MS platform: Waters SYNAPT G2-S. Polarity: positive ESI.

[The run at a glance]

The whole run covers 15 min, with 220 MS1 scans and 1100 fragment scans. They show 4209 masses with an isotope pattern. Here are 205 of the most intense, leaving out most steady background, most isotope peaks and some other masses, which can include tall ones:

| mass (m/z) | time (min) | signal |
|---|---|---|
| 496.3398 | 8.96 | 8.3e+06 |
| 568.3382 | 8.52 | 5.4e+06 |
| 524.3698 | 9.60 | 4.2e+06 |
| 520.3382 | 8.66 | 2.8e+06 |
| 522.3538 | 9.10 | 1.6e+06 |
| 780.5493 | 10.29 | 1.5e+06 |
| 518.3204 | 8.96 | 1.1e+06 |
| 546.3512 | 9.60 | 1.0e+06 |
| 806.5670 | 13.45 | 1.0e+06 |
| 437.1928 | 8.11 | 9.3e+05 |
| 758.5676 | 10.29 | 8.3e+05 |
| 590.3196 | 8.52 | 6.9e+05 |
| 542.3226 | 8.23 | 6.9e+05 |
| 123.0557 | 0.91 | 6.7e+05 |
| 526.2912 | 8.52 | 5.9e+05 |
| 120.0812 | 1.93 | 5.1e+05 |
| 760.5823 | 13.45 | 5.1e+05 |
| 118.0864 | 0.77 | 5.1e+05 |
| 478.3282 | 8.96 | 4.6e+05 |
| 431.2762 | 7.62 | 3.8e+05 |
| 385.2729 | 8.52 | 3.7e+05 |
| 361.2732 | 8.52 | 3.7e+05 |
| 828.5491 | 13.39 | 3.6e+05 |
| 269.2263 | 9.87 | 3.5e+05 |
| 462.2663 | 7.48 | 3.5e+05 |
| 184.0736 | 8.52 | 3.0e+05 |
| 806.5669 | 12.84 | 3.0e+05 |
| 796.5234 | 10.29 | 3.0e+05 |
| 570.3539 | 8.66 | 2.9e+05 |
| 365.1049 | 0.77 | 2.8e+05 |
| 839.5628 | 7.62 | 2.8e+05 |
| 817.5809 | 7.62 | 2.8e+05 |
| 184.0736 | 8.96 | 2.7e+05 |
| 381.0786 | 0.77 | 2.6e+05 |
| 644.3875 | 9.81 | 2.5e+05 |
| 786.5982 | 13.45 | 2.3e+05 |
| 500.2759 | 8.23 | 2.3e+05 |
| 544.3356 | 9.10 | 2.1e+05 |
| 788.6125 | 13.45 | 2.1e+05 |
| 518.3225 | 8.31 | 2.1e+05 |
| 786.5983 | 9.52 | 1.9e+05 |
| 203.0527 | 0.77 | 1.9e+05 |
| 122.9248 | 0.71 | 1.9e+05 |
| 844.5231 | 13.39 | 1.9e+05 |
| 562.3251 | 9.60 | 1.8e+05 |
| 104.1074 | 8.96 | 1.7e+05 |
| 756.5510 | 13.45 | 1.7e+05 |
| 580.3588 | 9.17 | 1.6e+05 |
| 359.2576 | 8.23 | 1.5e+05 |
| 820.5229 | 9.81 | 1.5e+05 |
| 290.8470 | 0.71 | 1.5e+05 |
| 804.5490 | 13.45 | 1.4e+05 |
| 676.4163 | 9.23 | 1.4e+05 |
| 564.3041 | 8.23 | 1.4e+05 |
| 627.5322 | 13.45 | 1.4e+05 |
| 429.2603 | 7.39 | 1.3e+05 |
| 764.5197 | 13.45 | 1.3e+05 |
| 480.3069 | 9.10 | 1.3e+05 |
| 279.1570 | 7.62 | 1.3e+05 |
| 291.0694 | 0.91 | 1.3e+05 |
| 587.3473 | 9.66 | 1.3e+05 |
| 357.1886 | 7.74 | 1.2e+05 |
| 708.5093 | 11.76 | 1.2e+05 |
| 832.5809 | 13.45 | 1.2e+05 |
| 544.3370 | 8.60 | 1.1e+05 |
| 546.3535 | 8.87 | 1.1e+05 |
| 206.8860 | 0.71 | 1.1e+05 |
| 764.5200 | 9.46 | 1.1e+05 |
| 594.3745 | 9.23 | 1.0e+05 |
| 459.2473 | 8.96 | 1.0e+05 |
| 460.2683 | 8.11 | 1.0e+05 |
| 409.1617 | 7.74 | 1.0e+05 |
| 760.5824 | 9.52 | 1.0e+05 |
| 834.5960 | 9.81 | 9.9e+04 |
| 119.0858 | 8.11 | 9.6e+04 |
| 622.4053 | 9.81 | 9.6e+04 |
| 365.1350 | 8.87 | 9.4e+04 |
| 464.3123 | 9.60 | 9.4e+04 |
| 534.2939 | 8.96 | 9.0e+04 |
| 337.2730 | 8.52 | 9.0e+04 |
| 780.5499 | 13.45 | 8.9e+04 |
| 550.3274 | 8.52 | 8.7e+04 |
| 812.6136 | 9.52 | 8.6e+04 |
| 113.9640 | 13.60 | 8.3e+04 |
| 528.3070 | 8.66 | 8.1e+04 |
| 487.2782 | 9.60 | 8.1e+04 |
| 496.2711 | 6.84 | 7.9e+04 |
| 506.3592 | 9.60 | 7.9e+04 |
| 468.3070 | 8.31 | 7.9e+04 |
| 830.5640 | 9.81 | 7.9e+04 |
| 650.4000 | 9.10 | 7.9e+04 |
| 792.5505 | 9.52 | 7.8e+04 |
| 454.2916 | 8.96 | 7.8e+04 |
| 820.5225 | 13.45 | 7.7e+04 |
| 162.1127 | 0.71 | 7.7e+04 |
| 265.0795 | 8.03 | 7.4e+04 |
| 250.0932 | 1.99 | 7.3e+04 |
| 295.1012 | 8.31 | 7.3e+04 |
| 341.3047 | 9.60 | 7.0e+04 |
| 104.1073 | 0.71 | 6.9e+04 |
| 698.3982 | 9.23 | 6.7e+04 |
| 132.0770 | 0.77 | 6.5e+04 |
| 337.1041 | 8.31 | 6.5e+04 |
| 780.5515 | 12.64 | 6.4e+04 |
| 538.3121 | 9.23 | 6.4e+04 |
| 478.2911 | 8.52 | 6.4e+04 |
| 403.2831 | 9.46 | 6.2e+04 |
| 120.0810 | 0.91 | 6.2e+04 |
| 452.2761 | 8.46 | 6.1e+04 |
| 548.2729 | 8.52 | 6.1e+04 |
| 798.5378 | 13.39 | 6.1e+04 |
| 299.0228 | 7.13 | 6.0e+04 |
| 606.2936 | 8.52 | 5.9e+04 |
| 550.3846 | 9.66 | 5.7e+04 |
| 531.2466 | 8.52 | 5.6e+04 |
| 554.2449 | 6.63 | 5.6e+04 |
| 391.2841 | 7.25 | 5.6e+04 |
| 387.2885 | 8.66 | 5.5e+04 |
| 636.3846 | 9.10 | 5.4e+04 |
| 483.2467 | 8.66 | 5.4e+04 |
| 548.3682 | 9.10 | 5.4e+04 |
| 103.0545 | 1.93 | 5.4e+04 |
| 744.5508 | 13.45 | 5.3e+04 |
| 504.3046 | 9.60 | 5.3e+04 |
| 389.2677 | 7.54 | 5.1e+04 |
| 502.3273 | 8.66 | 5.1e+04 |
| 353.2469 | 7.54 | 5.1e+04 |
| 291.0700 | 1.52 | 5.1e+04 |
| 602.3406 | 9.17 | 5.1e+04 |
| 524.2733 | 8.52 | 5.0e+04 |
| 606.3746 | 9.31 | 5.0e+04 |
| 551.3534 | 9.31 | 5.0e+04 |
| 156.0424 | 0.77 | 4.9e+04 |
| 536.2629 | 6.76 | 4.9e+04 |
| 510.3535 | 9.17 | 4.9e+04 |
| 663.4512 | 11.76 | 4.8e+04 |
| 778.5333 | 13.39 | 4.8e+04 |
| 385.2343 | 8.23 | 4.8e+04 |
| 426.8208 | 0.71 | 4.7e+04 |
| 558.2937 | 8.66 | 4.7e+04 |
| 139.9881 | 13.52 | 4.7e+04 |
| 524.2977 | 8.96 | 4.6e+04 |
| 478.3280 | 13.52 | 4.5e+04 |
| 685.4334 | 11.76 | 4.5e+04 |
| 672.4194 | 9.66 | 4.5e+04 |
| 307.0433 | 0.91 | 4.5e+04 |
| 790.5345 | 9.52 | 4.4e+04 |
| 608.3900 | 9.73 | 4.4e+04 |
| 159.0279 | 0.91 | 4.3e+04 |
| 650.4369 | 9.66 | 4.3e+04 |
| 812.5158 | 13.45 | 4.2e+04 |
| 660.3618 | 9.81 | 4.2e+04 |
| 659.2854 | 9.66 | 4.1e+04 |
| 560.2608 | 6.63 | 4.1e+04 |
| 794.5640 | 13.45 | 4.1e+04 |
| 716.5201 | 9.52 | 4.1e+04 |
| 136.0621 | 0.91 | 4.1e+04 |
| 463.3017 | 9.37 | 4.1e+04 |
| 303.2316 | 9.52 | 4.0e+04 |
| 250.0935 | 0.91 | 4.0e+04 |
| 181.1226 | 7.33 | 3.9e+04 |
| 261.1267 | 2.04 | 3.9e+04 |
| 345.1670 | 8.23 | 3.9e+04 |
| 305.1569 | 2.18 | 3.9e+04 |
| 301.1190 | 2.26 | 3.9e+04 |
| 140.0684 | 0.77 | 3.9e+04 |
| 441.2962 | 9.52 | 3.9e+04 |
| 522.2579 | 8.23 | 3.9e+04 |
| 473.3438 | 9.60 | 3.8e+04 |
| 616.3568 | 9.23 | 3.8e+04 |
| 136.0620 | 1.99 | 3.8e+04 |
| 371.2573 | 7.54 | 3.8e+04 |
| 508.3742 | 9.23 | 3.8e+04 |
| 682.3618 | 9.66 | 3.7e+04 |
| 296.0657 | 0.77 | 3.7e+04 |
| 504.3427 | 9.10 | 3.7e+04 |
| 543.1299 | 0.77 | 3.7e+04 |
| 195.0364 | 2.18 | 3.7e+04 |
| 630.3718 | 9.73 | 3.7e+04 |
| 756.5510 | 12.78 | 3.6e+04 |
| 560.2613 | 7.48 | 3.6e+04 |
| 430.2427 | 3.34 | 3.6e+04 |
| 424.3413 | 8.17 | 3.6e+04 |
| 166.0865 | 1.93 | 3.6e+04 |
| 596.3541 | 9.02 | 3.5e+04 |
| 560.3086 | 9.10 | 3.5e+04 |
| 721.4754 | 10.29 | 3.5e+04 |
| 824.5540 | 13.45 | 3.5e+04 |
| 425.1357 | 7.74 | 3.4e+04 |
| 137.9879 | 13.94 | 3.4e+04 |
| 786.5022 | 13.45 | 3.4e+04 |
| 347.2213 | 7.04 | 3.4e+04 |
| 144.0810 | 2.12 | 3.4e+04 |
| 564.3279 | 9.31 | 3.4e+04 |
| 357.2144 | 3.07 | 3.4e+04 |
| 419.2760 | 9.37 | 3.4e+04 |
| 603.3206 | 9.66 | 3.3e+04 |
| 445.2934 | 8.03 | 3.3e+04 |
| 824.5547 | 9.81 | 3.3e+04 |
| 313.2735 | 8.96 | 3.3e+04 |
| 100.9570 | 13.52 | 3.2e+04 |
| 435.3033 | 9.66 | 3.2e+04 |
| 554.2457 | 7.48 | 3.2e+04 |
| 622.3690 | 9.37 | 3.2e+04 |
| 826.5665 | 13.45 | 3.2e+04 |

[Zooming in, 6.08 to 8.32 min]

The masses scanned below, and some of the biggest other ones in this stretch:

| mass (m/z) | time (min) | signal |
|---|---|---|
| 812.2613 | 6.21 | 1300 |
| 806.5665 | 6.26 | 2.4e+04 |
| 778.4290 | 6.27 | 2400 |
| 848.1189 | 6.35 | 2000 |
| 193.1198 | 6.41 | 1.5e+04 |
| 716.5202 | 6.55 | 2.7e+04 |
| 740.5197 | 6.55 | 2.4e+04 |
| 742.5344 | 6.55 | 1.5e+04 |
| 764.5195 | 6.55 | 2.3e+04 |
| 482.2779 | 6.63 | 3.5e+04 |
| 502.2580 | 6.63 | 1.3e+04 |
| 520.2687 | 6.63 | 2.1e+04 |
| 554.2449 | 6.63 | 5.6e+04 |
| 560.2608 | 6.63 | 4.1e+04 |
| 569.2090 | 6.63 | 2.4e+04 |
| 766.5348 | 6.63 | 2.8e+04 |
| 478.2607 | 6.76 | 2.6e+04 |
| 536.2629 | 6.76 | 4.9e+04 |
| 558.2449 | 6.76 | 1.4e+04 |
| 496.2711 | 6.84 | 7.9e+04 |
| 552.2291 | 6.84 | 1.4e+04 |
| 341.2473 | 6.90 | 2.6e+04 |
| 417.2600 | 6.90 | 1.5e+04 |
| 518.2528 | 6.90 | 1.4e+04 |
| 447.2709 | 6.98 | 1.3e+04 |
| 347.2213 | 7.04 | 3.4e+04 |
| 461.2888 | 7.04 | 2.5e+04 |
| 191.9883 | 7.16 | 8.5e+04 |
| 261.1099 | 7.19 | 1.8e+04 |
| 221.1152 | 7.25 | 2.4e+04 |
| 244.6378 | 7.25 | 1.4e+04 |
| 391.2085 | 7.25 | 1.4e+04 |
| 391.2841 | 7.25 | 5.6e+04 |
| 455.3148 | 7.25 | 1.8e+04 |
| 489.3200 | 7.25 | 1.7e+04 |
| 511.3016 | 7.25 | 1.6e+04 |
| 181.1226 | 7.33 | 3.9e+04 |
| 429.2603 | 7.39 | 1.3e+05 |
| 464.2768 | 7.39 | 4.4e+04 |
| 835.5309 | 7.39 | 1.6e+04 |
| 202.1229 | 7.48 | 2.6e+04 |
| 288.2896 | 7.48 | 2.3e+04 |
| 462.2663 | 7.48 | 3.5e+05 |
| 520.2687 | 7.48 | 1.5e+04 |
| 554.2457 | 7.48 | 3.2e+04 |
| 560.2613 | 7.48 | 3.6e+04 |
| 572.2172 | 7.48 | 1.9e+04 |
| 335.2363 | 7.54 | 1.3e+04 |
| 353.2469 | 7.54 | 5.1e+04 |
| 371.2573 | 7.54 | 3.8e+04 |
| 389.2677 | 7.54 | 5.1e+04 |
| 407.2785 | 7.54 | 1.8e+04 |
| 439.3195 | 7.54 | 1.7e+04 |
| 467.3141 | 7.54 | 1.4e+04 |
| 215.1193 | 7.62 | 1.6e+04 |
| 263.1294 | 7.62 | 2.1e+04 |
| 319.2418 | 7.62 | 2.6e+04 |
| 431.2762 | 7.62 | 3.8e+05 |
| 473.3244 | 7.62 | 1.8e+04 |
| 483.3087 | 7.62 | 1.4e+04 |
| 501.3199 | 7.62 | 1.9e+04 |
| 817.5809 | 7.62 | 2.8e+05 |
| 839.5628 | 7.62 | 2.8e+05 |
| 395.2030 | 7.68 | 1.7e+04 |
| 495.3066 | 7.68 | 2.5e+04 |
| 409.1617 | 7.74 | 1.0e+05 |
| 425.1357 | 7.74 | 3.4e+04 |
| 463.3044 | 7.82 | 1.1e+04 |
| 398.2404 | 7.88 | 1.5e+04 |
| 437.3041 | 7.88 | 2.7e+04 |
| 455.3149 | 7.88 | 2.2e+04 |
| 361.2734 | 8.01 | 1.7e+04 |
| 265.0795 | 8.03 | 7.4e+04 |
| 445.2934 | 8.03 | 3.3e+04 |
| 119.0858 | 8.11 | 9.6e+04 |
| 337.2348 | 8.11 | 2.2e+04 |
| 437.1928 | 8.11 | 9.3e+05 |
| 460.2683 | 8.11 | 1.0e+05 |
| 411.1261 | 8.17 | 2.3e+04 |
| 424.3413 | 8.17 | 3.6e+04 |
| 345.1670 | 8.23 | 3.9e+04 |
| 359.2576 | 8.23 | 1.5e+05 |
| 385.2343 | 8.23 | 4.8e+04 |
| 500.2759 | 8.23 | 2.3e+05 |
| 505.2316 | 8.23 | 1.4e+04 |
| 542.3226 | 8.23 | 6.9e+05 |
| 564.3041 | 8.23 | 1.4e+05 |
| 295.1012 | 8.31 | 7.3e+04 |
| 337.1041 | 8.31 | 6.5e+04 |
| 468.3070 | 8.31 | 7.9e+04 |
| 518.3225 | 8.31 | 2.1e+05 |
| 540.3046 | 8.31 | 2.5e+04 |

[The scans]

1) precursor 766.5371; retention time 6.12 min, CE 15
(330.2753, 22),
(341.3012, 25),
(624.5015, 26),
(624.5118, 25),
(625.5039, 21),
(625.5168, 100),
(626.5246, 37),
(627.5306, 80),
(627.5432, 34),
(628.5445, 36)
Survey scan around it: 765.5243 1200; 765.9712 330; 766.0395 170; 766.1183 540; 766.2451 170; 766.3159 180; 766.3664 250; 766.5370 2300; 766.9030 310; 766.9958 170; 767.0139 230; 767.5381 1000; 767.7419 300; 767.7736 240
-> Tentative composition C43H77NO8P+. The spectrum may be mixed.

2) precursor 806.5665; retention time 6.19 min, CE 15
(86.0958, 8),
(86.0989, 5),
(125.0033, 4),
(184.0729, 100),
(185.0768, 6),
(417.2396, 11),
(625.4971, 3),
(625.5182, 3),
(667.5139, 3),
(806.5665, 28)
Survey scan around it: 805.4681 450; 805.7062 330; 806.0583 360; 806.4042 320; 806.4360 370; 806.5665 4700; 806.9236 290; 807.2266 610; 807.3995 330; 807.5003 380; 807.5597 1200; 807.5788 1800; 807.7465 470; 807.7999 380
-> Ion C46H81NO8P+, likely [M+H]+ of C46H80NO8P; structure open. The spectrum may be mixed.
Annotated peaks: 86.0958: C5H12N+; 184.0729: C5H15NO4P+; 417.2396: C21H38O6P+; 806.5665: precursor

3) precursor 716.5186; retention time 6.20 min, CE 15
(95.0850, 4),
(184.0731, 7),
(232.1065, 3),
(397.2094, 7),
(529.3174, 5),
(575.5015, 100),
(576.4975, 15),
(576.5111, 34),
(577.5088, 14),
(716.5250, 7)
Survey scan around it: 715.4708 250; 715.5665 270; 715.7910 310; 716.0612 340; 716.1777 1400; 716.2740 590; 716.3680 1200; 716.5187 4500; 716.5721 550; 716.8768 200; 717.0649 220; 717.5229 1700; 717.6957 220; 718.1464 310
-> The ion is C39H75NO8P+. The spectrum may be mixed.

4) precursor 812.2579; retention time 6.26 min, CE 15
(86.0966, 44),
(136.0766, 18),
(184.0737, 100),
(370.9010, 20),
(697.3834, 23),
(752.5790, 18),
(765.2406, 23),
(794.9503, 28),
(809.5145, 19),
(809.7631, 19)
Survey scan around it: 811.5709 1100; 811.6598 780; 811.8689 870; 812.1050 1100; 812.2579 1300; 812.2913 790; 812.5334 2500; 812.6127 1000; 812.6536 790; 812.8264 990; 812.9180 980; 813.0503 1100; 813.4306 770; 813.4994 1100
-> Not annotated. The spectrum may be mixed.

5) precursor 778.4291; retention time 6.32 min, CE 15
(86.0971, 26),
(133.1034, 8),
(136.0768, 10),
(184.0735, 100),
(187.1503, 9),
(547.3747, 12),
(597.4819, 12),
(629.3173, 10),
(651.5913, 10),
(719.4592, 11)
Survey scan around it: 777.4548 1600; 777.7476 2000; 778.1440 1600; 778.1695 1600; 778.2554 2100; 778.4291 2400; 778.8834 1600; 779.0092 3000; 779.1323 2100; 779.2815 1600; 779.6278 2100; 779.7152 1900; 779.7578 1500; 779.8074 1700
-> No annotation. The spectrum may be mixed.

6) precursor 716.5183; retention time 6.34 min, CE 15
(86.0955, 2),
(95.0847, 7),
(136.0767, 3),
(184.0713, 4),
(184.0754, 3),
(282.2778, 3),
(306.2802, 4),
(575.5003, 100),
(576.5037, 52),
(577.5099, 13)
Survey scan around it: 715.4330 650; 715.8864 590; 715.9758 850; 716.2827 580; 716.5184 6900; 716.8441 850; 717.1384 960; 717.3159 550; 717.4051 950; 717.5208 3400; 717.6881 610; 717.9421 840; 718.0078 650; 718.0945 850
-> The ion is C39H75NO8P+. A better scan would help confirm this. The spectrum may be mixed.

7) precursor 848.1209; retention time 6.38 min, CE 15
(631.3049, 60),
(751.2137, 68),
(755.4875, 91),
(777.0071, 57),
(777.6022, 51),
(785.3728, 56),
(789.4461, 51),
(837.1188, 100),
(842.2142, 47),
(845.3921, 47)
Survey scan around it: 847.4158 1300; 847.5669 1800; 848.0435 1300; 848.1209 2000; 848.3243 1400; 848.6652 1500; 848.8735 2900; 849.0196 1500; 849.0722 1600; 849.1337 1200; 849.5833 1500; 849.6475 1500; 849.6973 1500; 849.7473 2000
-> No annotation. The spectrum may be mixed.

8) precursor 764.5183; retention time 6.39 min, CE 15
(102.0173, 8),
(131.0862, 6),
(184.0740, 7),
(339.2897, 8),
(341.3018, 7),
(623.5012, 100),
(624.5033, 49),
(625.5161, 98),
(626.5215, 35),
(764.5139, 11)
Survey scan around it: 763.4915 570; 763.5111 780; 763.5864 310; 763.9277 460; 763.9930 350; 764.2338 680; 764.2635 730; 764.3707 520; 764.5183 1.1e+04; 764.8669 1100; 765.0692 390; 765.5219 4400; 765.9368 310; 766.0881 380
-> The ion is C43H75NO8P+.

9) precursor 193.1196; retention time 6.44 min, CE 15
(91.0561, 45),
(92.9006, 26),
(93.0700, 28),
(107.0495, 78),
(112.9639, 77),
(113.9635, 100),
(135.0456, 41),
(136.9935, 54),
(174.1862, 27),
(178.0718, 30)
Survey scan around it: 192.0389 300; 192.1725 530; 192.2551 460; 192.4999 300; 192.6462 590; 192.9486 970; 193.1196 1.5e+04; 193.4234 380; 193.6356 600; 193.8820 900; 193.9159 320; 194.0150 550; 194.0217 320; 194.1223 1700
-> Unassigned.

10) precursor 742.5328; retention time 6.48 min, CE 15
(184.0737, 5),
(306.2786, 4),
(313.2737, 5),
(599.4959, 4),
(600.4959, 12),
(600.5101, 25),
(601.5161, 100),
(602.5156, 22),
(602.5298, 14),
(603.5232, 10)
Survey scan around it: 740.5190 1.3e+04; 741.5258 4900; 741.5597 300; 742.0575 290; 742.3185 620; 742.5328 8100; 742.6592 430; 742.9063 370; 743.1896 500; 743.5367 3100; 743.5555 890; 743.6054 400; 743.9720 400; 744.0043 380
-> The ion is C41H77NO8P+.

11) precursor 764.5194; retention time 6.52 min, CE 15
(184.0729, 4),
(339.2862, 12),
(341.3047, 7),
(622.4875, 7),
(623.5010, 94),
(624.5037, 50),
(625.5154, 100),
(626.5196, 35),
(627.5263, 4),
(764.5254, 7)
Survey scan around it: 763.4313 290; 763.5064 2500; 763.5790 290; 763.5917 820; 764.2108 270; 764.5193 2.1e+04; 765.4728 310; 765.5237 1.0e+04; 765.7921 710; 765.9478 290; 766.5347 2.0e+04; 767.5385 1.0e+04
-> Probably PE 36:3, C41H76NO8P, as [M+Na]+. This ion alone may not settle the call.
Annotated peaks: 341.3047: C21H41O3+; 623.5010: C39H68NaO4+; 764.5254: precursor

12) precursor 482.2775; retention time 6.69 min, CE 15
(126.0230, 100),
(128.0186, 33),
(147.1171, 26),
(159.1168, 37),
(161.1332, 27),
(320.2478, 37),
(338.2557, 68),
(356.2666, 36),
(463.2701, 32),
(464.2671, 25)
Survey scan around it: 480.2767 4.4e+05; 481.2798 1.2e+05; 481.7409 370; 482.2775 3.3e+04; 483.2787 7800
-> Unknown.

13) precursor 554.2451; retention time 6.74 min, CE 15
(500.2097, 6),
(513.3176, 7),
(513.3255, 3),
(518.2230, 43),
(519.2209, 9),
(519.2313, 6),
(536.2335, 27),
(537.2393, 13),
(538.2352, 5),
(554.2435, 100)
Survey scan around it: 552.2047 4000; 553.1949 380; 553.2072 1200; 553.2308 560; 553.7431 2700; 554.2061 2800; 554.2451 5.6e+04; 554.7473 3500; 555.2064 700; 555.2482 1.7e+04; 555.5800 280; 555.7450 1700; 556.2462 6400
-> Unassigned.

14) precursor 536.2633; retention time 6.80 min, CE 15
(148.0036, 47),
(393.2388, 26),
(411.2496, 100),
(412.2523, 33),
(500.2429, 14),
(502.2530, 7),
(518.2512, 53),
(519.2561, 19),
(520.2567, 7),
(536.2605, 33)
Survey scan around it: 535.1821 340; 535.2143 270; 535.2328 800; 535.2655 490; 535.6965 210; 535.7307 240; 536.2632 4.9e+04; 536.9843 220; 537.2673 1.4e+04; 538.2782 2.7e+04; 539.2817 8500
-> The ion is C26H43NNaO7S+. This ion alone may not settle the call.

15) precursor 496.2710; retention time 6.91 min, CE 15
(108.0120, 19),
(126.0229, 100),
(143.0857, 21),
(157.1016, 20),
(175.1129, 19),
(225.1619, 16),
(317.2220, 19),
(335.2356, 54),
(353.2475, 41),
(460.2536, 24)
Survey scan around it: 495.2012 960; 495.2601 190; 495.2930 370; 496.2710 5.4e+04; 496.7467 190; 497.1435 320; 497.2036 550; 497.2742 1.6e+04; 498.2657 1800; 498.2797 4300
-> Ion C26H42NO6S+, likely [M+H]+ of C26H41NO6S; structure open. Likely class: Steroids and steroid derivatives.
Annotated peaks: 108.0120: C2H6NO2S+; 126.0229: C2H8NO3S+; 143.0857: C11H11+; 157.1016: C12H13+; 175.1129: C12H15O+; 353.2475: C24H33O2+; 460.2536: C26H38NO4S+

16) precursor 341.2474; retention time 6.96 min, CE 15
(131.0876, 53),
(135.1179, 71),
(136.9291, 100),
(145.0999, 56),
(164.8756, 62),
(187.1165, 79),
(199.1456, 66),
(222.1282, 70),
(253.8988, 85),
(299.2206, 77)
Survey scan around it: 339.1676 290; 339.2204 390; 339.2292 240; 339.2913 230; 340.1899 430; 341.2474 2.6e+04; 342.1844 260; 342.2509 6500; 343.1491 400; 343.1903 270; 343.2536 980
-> The ion is C23H33O2+. A better scan would help confirm this. Some main peaks are unassigned, so the spectrum may be mixed.

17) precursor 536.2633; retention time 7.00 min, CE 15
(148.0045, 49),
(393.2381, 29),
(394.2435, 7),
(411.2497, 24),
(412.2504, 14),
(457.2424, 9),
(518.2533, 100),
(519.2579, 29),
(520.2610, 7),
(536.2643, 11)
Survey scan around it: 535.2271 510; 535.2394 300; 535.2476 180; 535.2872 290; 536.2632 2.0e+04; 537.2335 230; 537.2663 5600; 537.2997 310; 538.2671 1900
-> Tentative composition C26H43NNaO7S+. The call may need more than this one scan.

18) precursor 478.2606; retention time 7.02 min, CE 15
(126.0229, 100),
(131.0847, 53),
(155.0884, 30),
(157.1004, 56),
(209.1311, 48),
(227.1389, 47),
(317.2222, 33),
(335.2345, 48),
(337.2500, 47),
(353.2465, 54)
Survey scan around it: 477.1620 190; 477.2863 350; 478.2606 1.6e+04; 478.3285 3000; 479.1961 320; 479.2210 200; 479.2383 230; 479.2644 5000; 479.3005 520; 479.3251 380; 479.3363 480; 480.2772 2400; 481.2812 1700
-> Appears at about the same time as scan 15, and the two masses fit one molecule, C26H41NO6S, as [M+H]+ there and [M+H-H2O]+ here. That would make the ion C26H40NO5S+.

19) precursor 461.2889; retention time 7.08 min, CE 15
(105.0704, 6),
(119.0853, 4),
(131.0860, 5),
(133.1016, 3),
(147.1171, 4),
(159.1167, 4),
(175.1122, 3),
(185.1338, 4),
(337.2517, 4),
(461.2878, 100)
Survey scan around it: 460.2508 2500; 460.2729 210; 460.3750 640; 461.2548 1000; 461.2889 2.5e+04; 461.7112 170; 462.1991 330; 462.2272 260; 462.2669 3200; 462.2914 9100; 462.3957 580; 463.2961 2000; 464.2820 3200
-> No annotation.

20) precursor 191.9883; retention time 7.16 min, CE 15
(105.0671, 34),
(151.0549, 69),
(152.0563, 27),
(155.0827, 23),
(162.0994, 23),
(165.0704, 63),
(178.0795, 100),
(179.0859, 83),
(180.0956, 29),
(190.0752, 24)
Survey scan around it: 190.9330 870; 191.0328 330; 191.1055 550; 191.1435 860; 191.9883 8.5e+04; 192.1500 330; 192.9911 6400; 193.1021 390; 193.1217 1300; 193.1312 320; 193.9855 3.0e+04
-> No confident match or formula.

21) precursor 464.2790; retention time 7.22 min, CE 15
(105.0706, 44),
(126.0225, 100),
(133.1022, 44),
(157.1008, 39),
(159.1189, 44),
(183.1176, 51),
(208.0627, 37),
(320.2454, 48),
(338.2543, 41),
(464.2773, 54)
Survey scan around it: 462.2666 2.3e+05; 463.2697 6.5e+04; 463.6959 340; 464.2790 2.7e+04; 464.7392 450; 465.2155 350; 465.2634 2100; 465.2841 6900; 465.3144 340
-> No annotation.

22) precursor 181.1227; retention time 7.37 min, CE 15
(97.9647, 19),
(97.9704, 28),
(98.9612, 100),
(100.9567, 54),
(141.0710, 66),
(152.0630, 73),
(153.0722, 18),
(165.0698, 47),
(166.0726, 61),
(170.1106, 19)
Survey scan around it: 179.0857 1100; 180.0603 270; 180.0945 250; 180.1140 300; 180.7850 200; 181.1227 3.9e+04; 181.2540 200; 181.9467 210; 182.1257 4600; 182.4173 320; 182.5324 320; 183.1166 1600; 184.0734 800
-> Not annotated.

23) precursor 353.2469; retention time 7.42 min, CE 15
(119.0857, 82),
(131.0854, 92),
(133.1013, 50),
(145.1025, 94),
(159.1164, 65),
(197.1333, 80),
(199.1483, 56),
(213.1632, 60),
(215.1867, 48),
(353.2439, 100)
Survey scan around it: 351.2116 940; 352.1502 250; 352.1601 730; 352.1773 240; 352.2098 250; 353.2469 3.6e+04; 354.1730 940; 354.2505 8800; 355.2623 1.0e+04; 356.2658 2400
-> Unknown.

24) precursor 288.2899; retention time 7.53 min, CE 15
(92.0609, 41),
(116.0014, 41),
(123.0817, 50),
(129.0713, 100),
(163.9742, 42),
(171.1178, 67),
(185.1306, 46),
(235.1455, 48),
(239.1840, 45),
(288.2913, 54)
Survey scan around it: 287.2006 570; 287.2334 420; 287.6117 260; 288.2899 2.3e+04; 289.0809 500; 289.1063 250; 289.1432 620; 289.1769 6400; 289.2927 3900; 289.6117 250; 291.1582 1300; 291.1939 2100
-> Tentative composition C17H38NO2+. A better scan would help confirm this. Some main peaks are unassigned, so the spectrum may be mixed.

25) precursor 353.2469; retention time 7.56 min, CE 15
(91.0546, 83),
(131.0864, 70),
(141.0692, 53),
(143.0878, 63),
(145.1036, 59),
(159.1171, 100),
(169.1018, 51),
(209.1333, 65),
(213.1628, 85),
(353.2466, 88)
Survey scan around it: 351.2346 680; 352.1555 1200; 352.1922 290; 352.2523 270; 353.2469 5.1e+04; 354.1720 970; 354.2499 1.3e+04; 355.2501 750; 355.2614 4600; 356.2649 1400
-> Tentative composition C24H33O2+.
Annotated peaks: 91.0546: C7H7+; 131.0864: C10H11+; 159.1171: C12H15+; 169.1018: C13H13+; 209.1333: C16H17+; 353.2466: precursor

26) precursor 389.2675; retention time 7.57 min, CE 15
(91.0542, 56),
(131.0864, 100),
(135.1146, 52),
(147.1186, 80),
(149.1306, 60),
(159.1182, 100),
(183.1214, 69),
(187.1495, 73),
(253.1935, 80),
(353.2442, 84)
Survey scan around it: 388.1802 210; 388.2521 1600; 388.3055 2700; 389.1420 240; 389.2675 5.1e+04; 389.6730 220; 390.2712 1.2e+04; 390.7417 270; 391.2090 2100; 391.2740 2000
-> The ion is C24H37O4+. This ion alone may not settle the call.

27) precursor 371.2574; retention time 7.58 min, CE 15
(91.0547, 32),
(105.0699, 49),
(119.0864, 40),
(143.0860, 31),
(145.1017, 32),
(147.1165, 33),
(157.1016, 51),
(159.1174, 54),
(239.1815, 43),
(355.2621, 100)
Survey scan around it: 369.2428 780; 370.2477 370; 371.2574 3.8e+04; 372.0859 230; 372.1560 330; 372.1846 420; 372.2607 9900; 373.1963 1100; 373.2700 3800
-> The ion is C24H35O3+.
Annotated peaks: 91.0547: C7H7+; 105.0699: C8H9+; 119.0864: C9H11+; 143.0860: C11H11+; 145.1017: C11H13+; 147.1165: C11H15+; 157.1016: C12H13+; 159.1174: C12H15+

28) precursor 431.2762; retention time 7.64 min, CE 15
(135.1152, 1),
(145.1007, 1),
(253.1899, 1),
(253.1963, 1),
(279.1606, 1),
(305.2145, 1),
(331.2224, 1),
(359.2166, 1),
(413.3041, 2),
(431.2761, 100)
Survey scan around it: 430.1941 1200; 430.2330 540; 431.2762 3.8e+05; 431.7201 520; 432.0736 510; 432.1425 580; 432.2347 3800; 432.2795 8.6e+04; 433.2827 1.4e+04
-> Tentative composition C24H40NaO5+. The call may need more than this one scan.

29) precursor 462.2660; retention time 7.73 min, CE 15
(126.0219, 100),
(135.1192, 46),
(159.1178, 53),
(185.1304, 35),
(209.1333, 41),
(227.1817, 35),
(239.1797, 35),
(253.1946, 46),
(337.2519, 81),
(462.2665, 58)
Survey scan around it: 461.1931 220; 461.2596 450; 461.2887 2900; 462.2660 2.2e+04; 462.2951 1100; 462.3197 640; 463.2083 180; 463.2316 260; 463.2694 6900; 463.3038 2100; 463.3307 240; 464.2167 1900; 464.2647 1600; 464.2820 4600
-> Tentative composition C26H40NO4S+. A better scan would help confirm this.
Annotated peaks: 126.0219: C2H8NO3S+; 159.1178: C12H15+; 209.1333: C16H17+; 239.1797: C18H23+; 253.1946: C19H25+; 462.2665: precursor

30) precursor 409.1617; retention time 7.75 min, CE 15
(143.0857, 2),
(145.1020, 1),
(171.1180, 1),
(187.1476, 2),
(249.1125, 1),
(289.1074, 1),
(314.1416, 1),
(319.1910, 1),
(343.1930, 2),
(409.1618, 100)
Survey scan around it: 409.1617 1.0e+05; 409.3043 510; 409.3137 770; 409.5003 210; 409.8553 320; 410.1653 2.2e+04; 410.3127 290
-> Tentative composition C22H26NaO6+. A better scan would help confirm this.

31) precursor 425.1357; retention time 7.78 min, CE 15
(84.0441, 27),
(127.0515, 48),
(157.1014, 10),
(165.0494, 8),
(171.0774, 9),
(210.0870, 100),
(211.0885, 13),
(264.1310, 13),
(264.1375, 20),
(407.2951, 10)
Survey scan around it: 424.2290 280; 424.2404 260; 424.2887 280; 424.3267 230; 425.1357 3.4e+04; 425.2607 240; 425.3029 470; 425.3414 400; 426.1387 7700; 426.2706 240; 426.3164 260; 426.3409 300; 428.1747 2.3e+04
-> Unknown.

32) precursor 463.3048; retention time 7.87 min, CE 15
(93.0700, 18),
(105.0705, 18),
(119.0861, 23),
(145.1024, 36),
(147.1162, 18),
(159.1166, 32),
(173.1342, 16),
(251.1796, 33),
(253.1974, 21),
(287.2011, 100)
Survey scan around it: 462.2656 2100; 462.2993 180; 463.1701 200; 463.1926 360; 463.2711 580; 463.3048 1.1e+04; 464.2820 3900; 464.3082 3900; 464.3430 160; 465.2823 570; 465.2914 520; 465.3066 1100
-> Tentative composition C27H43O6+. The call may need more than this one scan.
Annotated peaks: 93.0700: C7H9+; 105.0705: C8H9+; 119.0861: C9H11+; 145.1024: C11H13+; 159.1166: C12H15+; 251.1796: C19H23+; 287.2011: C19H27O2+

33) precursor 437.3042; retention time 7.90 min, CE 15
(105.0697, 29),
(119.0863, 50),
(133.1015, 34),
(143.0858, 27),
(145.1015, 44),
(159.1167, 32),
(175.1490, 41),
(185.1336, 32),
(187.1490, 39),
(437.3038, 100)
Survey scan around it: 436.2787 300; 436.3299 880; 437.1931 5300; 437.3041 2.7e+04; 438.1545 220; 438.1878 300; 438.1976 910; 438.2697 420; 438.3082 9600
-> Tentative composition C29H41O3+.
Annotated peaks: 105.0697: C8H9+; 119.0863: C9H11+; 133.1015: C10H13+; 143.0858: C11H11+; 145.1015: C11H13+; 159.1167: C12H15+; 175.1490: C13H19+; 185.1336: C14H17+; 187.1490: C14H19+; 437.3038: precursor

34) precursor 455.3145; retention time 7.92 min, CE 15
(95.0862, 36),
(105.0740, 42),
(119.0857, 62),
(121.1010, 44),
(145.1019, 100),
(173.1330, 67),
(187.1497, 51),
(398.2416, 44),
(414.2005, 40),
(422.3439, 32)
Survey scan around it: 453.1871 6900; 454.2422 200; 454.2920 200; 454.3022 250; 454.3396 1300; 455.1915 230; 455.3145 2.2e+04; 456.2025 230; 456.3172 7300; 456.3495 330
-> Not annotated.

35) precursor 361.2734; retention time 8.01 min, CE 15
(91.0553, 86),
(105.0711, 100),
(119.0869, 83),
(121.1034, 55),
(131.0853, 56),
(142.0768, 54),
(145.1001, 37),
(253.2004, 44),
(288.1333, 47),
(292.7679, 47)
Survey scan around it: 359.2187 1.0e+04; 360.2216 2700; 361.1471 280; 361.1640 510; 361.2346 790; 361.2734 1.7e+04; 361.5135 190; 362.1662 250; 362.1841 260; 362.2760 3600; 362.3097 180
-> Unassigned.

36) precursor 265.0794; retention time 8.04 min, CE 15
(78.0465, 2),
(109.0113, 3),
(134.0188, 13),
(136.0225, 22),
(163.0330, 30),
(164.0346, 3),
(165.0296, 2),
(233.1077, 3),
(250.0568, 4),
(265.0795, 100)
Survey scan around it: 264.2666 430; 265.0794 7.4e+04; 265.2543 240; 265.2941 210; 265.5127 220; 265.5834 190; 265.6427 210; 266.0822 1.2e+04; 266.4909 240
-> Tentative formulas, best first: C16H13N2S+, score 0.23.

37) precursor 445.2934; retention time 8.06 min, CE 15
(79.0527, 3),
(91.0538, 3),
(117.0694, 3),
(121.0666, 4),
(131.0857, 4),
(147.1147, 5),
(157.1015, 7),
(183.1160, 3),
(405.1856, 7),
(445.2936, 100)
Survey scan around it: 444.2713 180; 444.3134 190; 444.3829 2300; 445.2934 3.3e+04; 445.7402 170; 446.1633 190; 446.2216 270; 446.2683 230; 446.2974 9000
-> Tentative composition C27H41O5+. A better scan would help confirm this.

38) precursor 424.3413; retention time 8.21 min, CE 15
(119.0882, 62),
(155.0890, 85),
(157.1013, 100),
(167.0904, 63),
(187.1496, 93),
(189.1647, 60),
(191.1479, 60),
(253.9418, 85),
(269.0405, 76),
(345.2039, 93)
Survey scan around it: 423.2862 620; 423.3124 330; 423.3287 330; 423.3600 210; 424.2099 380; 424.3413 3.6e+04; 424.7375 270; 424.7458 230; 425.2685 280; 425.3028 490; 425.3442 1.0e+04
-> Tentative composition C25H46NO4+. Some main peaks are unassigned, so the spectrum may be mixed.

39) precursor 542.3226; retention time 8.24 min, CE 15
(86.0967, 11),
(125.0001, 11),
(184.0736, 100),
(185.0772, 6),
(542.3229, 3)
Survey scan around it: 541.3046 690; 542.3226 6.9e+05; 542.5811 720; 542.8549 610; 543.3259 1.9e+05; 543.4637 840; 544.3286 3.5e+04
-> The ion is C28H49NO7P+.
Annotated peaks: 86.0967: C5H12N+; 125.0001: C2H6O4P+; 184.0736: C5H15NO4P+; 542.3229: precursor

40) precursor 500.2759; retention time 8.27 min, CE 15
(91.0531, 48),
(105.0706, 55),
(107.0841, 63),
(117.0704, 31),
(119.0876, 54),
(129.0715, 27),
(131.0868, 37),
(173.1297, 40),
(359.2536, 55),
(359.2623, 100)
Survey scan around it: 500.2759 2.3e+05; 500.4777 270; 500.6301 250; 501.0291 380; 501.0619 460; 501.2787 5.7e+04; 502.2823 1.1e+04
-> The ion is C25H43NO7P+. A better scan would help confirm this.

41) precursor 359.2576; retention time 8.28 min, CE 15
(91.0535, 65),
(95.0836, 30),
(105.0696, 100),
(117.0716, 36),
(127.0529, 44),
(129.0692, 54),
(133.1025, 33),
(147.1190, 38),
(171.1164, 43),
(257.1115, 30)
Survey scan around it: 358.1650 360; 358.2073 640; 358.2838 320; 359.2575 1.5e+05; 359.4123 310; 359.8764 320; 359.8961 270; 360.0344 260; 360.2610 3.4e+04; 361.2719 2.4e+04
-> Tentative composition C23H35O3+. A better scan would help confirm this.

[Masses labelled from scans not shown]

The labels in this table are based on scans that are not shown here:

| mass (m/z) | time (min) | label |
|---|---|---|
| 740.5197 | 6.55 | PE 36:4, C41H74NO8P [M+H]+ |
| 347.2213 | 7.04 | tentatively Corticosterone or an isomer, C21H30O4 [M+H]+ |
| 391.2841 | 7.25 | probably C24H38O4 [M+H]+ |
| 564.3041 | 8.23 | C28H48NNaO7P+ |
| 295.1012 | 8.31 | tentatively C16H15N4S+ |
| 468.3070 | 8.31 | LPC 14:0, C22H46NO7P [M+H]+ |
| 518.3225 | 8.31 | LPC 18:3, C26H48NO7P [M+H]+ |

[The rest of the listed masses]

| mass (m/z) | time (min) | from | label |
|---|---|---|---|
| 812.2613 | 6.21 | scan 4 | unlabelled |
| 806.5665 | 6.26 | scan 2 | probably C46H80NO8P [M+H]+ (the spectrum may be mixed) |
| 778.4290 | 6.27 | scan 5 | unlabelled |
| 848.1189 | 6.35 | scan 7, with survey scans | probably an isotope peak of 847.6086 |
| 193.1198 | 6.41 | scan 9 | unlabelled |
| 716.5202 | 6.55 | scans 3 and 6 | probably C39H75NO8P+ (the spectrum may be mixed) |
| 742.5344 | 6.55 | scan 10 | probably C41H77NO8P+ |
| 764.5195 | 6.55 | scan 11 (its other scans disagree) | likely PE 36:3, C41H76NO8P [M+Na]+ |
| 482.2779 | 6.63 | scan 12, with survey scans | probably an isotope peak of 480.2767 |
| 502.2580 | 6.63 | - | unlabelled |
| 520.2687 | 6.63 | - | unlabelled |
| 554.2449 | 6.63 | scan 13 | unlabelled |
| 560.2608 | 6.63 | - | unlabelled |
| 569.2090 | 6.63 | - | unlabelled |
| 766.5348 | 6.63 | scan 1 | tentatively C43H77NO8P+ (the spectrum may be mixed) |
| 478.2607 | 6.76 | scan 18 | probably C26H40NO5S+ |
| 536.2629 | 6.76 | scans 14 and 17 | probably C26H43NNaO7S+ |
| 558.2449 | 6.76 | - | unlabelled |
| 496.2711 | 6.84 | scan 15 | probably C26H41NO6S [M+H]+ |
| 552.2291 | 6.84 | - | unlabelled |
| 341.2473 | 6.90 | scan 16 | probably C23H33O2+ (the spectrum may be mixed) |
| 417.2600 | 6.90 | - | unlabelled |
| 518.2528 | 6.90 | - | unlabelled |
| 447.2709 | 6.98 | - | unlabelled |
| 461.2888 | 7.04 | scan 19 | unlabelled |
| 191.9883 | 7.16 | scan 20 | unlabelled |
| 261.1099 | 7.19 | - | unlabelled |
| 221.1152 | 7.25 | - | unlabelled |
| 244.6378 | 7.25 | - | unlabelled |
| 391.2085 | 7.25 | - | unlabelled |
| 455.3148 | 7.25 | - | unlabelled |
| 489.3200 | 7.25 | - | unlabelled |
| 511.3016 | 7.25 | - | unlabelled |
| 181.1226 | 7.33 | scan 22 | unlabelled |
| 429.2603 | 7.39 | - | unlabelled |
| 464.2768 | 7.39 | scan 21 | unlabelled |
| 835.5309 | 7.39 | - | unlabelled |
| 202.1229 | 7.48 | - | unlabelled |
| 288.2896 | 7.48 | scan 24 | tentatively C17H38NO2+ (the spectrum may be mixed) |
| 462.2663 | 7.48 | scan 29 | tentatively C26H40NO4S+ |
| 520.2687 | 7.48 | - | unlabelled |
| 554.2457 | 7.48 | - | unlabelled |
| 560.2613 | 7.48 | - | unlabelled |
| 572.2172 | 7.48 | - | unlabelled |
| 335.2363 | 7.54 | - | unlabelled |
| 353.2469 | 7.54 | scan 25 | tentatively C24H33O2+ |
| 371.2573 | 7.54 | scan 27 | C24H35O3+ |
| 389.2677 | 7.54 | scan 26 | probably C24H37O4+ |
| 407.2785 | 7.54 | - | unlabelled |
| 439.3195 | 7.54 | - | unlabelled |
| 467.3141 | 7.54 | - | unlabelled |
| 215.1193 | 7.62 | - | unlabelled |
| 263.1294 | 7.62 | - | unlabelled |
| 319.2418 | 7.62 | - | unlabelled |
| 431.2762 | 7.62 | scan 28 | tentatively C24H40NaO5+, which with 817.5809 and 839.5628 fits [M+Na]+ of C24H40O5 |
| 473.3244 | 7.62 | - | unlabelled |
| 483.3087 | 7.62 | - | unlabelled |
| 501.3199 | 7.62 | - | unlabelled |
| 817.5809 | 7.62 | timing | probably [2M+H]+ of the molecule that gives 431.2762 (tentatively C24H40O5) |
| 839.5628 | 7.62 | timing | probably [2M+Na]+ of the molecule that gives 431.2762 (tentatively C24H40O5) |
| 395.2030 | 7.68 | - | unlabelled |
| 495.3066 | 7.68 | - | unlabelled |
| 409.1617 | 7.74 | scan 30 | tentatively C22H26NaO6+ |
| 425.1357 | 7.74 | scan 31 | unlabelled |
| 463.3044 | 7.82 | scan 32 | tentatively C27H43O6+ |
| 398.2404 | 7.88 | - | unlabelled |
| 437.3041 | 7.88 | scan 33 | tentatively C29H41O3+ |
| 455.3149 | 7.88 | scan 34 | unlabelled |
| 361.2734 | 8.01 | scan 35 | unlabelled |
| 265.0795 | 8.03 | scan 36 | unlabelled |
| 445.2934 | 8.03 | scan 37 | tentatively C27H41O5+ |
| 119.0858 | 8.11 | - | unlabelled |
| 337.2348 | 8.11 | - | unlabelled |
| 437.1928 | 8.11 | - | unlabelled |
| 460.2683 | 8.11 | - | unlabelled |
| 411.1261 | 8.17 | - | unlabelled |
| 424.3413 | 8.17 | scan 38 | tentatively C25H46NO4+ (the spectrum may be mixed) |
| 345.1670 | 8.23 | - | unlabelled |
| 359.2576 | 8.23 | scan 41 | tentatively C23H35O3+ |
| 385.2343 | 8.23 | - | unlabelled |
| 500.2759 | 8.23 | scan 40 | probably C25H43NO7P+ |
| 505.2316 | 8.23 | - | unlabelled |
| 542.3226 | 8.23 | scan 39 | C28H49NO7P+ |
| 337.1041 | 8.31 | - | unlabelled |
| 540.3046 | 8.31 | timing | probably [M+Na]+ of the molecule that gives 518.3225 (LPC 18:3) |

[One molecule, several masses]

- At 7.62 min, 3 masses probably come from one molecule, C24H40O5: 431.2762 [M+Na]+, 817.5809 [2M+H]+ and 839.5628 [2M+Na]+.
- At 8.31 min, 2 masses probably come from one molecule, LPC 18:3 (C26H48NO7P): 518.3225 [M+H]+ and 540.3046 [M+Na]+.